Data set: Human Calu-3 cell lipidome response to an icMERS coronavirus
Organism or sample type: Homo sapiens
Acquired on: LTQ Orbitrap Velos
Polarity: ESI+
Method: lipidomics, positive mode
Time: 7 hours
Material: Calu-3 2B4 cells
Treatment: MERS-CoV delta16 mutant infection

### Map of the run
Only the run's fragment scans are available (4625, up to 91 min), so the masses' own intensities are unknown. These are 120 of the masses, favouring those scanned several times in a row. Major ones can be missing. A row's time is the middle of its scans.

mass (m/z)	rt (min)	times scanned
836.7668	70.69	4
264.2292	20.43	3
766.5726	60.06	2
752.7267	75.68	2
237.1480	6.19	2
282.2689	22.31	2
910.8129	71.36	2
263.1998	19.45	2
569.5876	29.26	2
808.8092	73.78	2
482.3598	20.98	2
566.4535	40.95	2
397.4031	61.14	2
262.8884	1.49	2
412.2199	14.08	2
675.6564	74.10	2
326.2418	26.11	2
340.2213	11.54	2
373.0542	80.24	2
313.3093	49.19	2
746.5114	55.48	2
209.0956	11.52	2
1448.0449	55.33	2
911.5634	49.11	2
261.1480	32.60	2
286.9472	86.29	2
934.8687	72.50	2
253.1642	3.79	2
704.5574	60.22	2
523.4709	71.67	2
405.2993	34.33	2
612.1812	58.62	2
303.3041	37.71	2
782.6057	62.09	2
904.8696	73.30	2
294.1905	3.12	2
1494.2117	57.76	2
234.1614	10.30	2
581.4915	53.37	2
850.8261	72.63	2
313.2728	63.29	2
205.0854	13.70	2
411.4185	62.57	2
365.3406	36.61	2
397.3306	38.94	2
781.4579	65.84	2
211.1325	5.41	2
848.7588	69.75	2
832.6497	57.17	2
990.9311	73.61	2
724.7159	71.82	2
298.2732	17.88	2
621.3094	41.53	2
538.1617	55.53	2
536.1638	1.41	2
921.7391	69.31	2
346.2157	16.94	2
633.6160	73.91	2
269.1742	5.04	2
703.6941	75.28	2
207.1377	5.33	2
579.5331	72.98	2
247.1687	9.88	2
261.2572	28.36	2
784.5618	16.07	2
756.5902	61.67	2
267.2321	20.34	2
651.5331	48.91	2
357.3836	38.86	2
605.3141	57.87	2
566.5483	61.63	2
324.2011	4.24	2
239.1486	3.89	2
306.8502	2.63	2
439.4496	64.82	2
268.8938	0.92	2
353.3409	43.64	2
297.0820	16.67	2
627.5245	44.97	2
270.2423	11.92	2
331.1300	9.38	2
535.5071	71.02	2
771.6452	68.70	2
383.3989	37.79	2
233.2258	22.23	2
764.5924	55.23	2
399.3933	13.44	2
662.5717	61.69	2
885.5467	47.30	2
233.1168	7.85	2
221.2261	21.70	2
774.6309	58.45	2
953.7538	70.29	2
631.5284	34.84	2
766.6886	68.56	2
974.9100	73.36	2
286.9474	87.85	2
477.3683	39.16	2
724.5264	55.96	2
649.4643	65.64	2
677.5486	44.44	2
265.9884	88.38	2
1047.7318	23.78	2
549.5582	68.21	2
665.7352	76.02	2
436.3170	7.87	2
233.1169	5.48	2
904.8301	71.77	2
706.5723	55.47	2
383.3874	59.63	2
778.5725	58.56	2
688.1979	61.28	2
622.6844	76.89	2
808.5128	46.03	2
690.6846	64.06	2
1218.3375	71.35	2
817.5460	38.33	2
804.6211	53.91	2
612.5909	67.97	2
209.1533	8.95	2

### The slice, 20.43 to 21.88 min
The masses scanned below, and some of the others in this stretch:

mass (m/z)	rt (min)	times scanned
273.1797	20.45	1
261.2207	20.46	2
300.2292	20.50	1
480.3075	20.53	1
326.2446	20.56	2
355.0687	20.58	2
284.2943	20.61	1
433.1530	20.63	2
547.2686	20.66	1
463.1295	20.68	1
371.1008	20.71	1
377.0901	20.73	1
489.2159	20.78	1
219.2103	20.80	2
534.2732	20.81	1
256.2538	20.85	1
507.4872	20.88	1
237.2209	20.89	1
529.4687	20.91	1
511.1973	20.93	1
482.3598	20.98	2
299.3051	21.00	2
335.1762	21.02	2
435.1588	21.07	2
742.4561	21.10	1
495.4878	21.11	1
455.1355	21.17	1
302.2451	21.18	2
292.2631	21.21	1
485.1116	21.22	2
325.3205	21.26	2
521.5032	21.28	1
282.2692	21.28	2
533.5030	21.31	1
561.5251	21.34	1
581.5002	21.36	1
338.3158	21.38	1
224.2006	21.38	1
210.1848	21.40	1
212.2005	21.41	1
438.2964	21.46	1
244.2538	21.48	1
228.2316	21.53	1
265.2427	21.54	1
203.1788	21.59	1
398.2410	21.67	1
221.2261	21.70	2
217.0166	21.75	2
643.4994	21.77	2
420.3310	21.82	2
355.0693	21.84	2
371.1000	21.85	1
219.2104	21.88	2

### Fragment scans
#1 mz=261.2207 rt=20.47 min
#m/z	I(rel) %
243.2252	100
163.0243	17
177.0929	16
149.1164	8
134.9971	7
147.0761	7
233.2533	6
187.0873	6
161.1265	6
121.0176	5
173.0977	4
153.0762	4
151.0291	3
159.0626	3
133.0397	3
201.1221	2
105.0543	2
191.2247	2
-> The ion is C18H29O+. This scan alone may not settle the call. Much of the strong signal is not assigned to this ion.

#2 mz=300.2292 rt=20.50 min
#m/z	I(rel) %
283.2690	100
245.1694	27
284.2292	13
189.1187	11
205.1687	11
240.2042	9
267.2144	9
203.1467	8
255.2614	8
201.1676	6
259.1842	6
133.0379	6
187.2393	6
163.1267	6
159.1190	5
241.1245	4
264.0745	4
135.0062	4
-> The ion is C18H31NNaO+. Another ion of the same compound would help confirm this. Much of the strong signal is not assigned to this ion.

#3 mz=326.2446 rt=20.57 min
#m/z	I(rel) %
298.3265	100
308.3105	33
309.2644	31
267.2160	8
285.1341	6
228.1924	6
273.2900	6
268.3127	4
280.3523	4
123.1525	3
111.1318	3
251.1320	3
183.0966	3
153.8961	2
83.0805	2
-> The ion is C20H33NNaO+. Another ion of the same compound would help confirm this. Much of the strong signal is not assigned to this ion.

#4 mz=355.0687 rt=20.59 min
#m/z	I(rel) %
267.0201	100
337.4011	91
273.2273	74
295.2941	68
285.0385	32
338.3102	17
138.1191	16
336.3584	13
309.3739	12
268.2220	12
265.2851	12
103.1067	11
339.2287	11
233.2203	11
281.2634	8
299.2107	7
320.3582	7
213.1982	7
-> Reads as siloxane background ion. This scan alone may not settle the call. (p = 0.93)

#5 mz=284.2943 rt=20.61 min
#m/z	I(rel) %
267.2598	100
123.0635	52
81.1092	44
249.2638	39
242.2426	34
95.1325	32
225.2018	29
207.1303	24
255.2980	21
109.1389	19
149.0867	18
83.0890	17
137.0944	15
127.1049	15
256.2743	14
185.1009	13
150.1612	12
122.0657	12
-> Best ion formula, uncertain: C18H38NO+. Much of the strong signal is not assigned to this ion.

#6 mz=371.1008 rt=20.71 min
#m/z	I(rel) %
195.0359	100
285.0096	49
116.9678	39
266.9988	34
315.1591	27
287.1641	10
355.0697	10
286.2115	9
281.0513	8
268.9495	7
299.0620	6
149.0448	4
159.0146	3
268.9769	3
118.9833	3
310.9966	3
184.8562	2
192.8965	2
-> Reads as siloxane background ion. (p = 0.95)

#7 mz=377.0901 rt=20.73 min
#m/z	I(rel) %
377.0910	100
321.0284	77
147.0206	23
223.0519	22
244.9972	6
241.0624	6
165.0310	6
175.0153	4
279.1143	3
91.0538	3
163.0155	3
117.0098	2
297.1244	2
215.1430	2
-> Reads as metal adduct ion. (p = 0.66)

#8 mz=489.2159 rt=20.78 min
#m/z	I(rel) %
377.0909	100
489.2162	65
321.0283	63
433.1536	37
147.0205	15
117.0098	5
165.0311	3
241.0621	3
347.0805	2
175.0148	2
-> Formula candidates: C28H35NaO4P+, score 0.12. Neutral losses: C4H8 to 433.1536.

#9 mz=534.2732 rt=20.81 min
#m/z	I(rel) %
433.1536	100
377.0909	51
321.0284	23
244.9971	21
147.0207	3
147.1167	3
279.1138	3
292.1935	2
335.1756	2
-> No annotation.

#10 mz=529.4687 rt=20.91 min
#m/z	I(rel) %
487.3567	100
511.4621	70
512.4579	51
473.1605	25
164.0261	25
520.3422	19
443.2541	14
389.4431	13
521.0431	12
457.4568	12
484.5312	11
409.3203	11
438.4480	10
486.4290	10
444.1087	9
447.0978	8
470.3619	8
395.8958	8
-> Best ion formula, uncertain: C32H62N2NaO2+. Another ion of the same compound would help confirm this. Much of the strong signal is not assigned to this ion.

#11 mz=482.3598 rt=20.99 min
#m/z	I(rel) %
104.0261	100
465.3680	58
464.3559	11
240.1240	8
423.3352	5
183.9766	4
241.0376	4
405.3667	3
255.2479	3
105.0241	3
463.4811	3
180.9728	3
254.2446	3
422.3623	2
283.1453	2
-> Likely the lipid LPC O-16:0 (C24H52NO6P, [M+H]+). This scan alone may not settle the call. (p = 0.78)

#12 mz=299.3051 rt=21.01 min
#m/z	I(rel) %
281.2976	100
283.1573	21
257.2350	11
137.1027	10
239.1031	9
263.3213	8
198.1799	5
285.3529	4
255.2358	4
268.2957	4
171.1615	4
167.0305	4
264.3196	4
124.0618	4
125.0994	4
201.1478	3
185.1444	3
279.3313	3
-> Best ion formula, uncertain: C18H39N2O+.

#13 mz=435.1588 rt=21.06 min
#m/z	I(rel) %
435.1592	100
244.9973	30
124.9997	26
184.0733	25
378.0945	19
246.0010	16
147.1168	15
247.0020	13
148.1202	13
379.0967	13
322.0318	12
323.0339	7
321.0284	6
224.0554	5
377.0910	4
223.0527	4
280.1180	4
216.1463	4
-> Neutral losses: C4H8 to 379.0967. Low-mass fragments fit 147.1168 C11H15+.

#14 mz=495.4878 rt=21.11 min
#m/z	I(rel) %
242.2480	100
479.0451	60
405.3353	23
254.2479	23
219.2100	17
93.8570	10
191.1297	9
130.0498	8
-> Best ion formula, uncertain: C31H63N2O2+. (p = 0.66).
Annotated peaks:
  254.2479 C16H32NO+
  242.2480 C15H32NO+
  219.2100 C16H27+
Ranked candidates for C31H62N2O2 [M+H]+:
  N-[(pentadecanoylamino)methyl]pentadecanamide, CCCCCCCCCCCCCCC(=O)NCNC(=O)CCCCCCCCCCCCCC: 50%
  other: 50%

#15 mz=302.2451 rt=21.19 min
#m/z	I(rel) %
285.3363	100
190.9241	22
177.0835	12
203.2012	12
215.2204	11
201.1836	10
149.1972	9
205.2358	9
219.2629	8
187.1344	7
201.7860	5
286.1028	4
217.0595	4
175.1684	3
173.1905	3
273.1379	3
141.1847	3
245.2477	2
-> The ion is C18H33NNaO+. Another ion of the same compound would help confirm this. Much of the strong signal is not assigned to this ion.

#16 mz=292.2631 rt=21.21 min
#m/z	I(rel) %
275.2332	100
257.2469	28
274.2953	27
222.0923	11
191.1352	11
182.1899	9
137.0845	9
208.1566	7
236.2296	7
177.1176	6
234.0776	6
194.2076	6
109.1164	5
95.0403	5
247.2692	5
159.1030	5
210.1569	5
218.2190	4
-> Best ion formula, uncertain: C19H34NO+.

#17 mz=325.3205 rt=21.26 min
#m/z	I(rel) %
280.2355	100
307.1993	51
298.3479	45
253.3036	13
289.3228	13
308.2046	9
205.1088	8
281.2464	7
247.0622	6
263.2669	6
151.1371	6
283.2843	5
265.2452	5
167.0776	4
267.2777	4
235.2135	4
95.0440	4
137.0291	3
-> Best ion formula, uncertain: C20H41N2O+. This scan alone may not settle the call. Much of the strong signal is not assigned to this ion.

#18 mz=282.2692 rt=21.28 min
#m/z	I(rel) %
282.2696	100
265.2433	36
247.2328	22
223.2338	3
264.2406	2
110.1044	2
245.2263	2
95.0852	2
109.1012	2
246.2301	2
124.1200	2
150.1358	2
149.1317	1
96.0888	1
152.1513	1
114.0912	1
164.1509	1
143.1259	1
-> Neutral losses: NH3 to 265.2433, H2O + NH3 to 247.2328.

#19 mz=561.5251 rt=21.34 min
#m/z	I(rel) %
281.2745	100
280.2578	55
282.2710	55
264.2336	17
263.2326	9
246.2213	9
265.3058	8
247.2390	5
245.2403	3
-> Best ion formula, uncertain: C36H67N2O2+. The selected precursor is its M+2 isotope peak.

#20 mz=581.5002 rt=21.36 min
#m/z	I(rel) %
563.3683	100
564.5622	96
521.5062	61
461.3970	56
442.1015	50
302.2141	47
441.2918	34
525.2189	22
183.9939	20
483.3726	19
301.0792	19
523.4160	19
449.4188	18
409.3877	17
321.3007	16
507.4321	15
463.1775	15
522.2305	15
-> Best ion formula, uncertain: C36H66N2NaO2+. Another ion of the same compound would help confirm this. Much of the strong signal is not assigned to this ion.

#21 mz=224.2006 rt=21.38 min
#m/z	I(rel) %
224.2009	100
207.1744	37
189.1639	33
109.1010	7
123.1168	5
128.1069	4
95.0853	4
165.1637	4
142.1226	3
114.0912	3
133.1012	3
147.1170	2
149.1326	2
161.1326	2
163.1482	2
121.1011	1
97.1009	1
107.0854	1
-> A weak lead: FA 14:2 amide, C14H25NO, [M+H]+. (p = 0.75).
Annotated peaks:
  224.2009 C14H26NO+ precursor
  207.1744 C14H23O+ (NH3 lost)
  189.1639 C14H21+ (H2O + NH3 lost)
  165.1637 C12H21+ (C2H5NO lost)
  163.1482 C12H19+ (C2H7NO lost)
  161.1326 C12H17+
  149.1326 C11H17+ (C3H9NO lost)
  147.1170 C11H15+
  142.1226 C8H16NO+ (C6H10 lost)
  128.1069 C7H14NO+ (C7H12 lost)
  123.1168 C9H15+ (C5H11NO lost)
  121.1011 C9H13+ (C5H13NO lost)
  114.0912 C6H12NO+ (C8H14 lost)
  109.1010 C8H13+ (C6H13NO lost)
  95.0853 C7H11+ (C7H15NO lost)

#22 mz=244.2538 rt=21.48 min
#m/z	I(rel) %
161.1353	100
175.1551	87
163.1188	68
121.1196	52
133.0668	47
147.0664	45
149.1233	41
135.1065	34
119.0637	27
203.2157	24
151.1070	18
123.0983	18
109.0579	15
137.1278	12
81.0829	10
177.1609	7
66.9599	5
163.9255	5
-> Unknown.

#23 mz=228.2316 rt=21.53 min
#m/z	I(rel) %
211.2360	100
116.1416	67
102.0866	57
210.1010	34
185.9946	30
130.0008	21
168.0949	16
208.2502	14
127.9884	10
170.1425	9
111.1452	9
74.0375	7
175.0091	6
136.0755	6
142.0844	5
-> Best ion formula, uncertain: C14H30NO+. This scan alone may not settle the call. Much of the strong signal is not assigned to this ion.

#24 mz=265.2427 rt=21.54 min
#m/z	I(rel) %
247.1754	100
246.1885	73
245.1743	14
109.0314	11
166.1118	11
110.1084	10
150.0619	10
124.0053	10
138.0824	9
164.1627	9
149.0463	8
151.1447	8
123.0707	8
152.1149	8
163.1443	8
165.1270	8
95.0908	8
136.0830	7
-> Unknown.

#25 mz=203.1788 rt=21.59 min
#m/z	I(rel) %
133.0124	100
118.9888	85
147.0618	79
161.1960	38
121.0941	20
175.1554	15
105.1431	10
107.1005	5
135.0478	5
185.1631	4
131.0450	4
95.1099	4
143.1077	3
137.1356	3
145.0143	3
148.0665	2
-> The ion is C15H23+. This scan alone may not settle the call. Much of the strong signal is not assigned to this ion.

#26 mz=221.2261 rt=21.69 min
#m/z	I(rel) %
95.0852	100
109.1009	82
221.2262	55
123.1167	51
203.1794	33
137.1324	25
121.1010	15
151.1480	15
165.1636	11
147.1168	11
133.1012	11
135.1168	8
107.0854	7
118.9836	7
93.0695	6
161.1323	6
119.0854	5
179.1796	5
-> The ion is C16H29+. (p = 0.99).
Annotated peaks:
  221.2262 C16H29+ precursor
  179.1796 C13H23+ (C3H6 lost)
  165.1636 C12H21+ (C4H8 lost)
  151.1480 C11H19+ (C5H10 lost)
  137.1324 C10H17+ (C6H12 lost)
  135.1168 C10H15+ (C6H14 lost)
  123.1167 C9H15+ (C7H14 lost)
  121.1010 C9H13+ (C7H16 lost)
  109.1009 C8H13+ (C8H16 lost)
  107.0854 C8H11+ (C8H18 lost)
  95.0852 C7H11+ (C9H18 lost)
  93.0695 C7H9+ (C9H20 lost)

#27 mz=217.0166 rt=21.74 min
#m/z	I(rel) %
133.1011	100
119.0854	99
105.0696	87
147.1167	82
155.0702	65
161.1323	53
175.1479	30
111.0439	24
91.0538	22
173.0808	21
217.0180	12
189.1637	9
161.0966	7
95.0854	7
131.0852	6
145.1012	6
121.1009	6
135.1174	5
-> Low-mass fragments fit 111.0439 C6H7O2+, 91.0538 C7H7+. Often a marker: 91.0538 (benzyl or tropylium); isomers are possible.

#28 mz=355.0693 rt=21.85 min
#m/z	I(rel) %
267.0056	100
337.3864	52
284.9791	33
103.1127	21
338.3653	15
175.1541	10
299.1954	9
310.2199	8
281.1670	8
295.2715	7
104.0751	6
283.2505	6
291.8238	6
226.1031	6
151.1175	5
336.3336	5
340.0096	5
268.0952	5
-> Reads as siloxane background ion. This scan alone may not settle the call. (p = 0.93)

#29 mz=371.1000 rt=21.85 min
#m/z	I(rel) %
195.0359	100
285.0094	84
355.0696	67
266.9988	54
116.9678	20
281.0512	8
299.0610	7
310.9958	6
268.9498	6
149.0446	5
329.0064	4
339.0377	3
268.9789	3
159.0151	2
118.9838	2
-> Reads as siloxane background ion. (p = 0.95)

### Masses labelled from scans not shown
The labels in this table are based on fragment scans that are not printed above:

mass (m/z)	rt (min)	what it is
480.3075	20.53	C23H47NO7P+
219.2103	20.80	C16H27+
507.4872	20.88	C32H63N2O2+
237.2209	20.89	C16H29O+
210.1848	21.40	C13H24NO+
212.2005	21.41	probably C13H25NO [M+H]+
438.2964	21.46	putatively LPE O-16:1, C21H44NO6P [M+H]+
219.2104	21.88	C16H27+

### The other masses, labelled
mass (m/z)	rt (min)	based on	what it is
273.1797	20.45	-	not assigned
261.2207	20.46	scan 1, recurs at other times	probably C18H29O+ (the spectrum may be mixed) (perhaps background, or a peak's tail)
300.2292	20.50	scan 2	probably C18H31NNaO+ (the spectrum may be mixed)
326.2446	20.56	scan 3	probably C20H33NNaO+ (the spectrum may be mixed)
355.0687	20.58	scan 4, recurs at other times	probably a siloxane background ion (perhaps background, or a peak's tail)
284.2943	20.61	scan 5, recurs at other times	tentatively C18H38NO+ (the spectrum may be mixed) (perhaps background, or a peak's tail)
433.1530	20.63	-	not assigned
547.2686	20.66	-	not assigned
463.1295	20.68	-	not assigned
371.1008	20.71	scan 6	probably a siloxane background ion
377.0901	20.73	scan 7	probably a metal adduct ion
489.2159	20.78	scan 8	not assigned
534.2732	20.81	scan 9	not assigned
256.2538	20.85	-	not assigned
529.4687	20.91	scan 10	tentatively C32H62N2NaO2+ (the spectrum may be mixed)
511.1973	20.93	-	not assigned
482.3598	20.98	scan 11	likely LPC O-16:0, C24H52NO6P [M+H]+
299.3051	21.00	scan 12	tentatively C18H39N2O+
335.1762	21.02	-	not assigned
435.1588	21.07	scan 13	not assigned
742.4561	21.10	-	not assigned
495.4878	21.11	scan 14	tentatively C31H63N2O2+
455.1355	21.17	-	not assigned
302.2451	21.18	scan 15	probably C18H33NNaO+ (the spectrum may be mixed)
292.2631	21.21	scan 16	tentatively C19H34NO+
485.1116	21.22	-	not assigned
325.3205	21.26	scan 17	tentatively C20H41N2O+ (the spectrum may be mixed)
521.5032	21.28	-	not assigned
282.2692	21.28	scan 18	not assigned
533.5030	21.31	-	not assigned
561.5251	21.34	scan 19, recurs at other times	perhaps an isotope peak of C36H67N2O2+ (perhaps background, or a peak's tail)
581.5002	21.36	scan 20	tentatively C36H66N2NaO2+ (the spectrum may be mixed)
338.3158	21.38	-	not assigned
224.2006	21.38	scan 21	tentatively FA 14:2 amide, C14H25NO [M+H]+
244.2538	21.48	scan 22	not assigned
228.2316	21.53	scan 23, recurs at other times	tentatively C14H30NO+ (the spectrum may be mixed) (perhaps background, or a peak's tail)
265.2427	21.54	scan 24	not assigned
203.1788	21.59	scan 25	probably C15H23+ (the spectrum may be mixed)
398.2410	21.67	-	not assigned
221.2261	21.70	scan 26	C16H29+
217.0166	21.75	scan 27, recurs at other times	not assigned (perhaps background, or a peak's tail)
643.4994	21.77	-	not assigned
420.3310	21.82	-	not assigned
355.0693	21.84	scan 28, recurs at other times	probably a siloxane background ion (perhaps background, or a peak's tail)
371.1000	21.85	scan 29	probably a siloxane background ion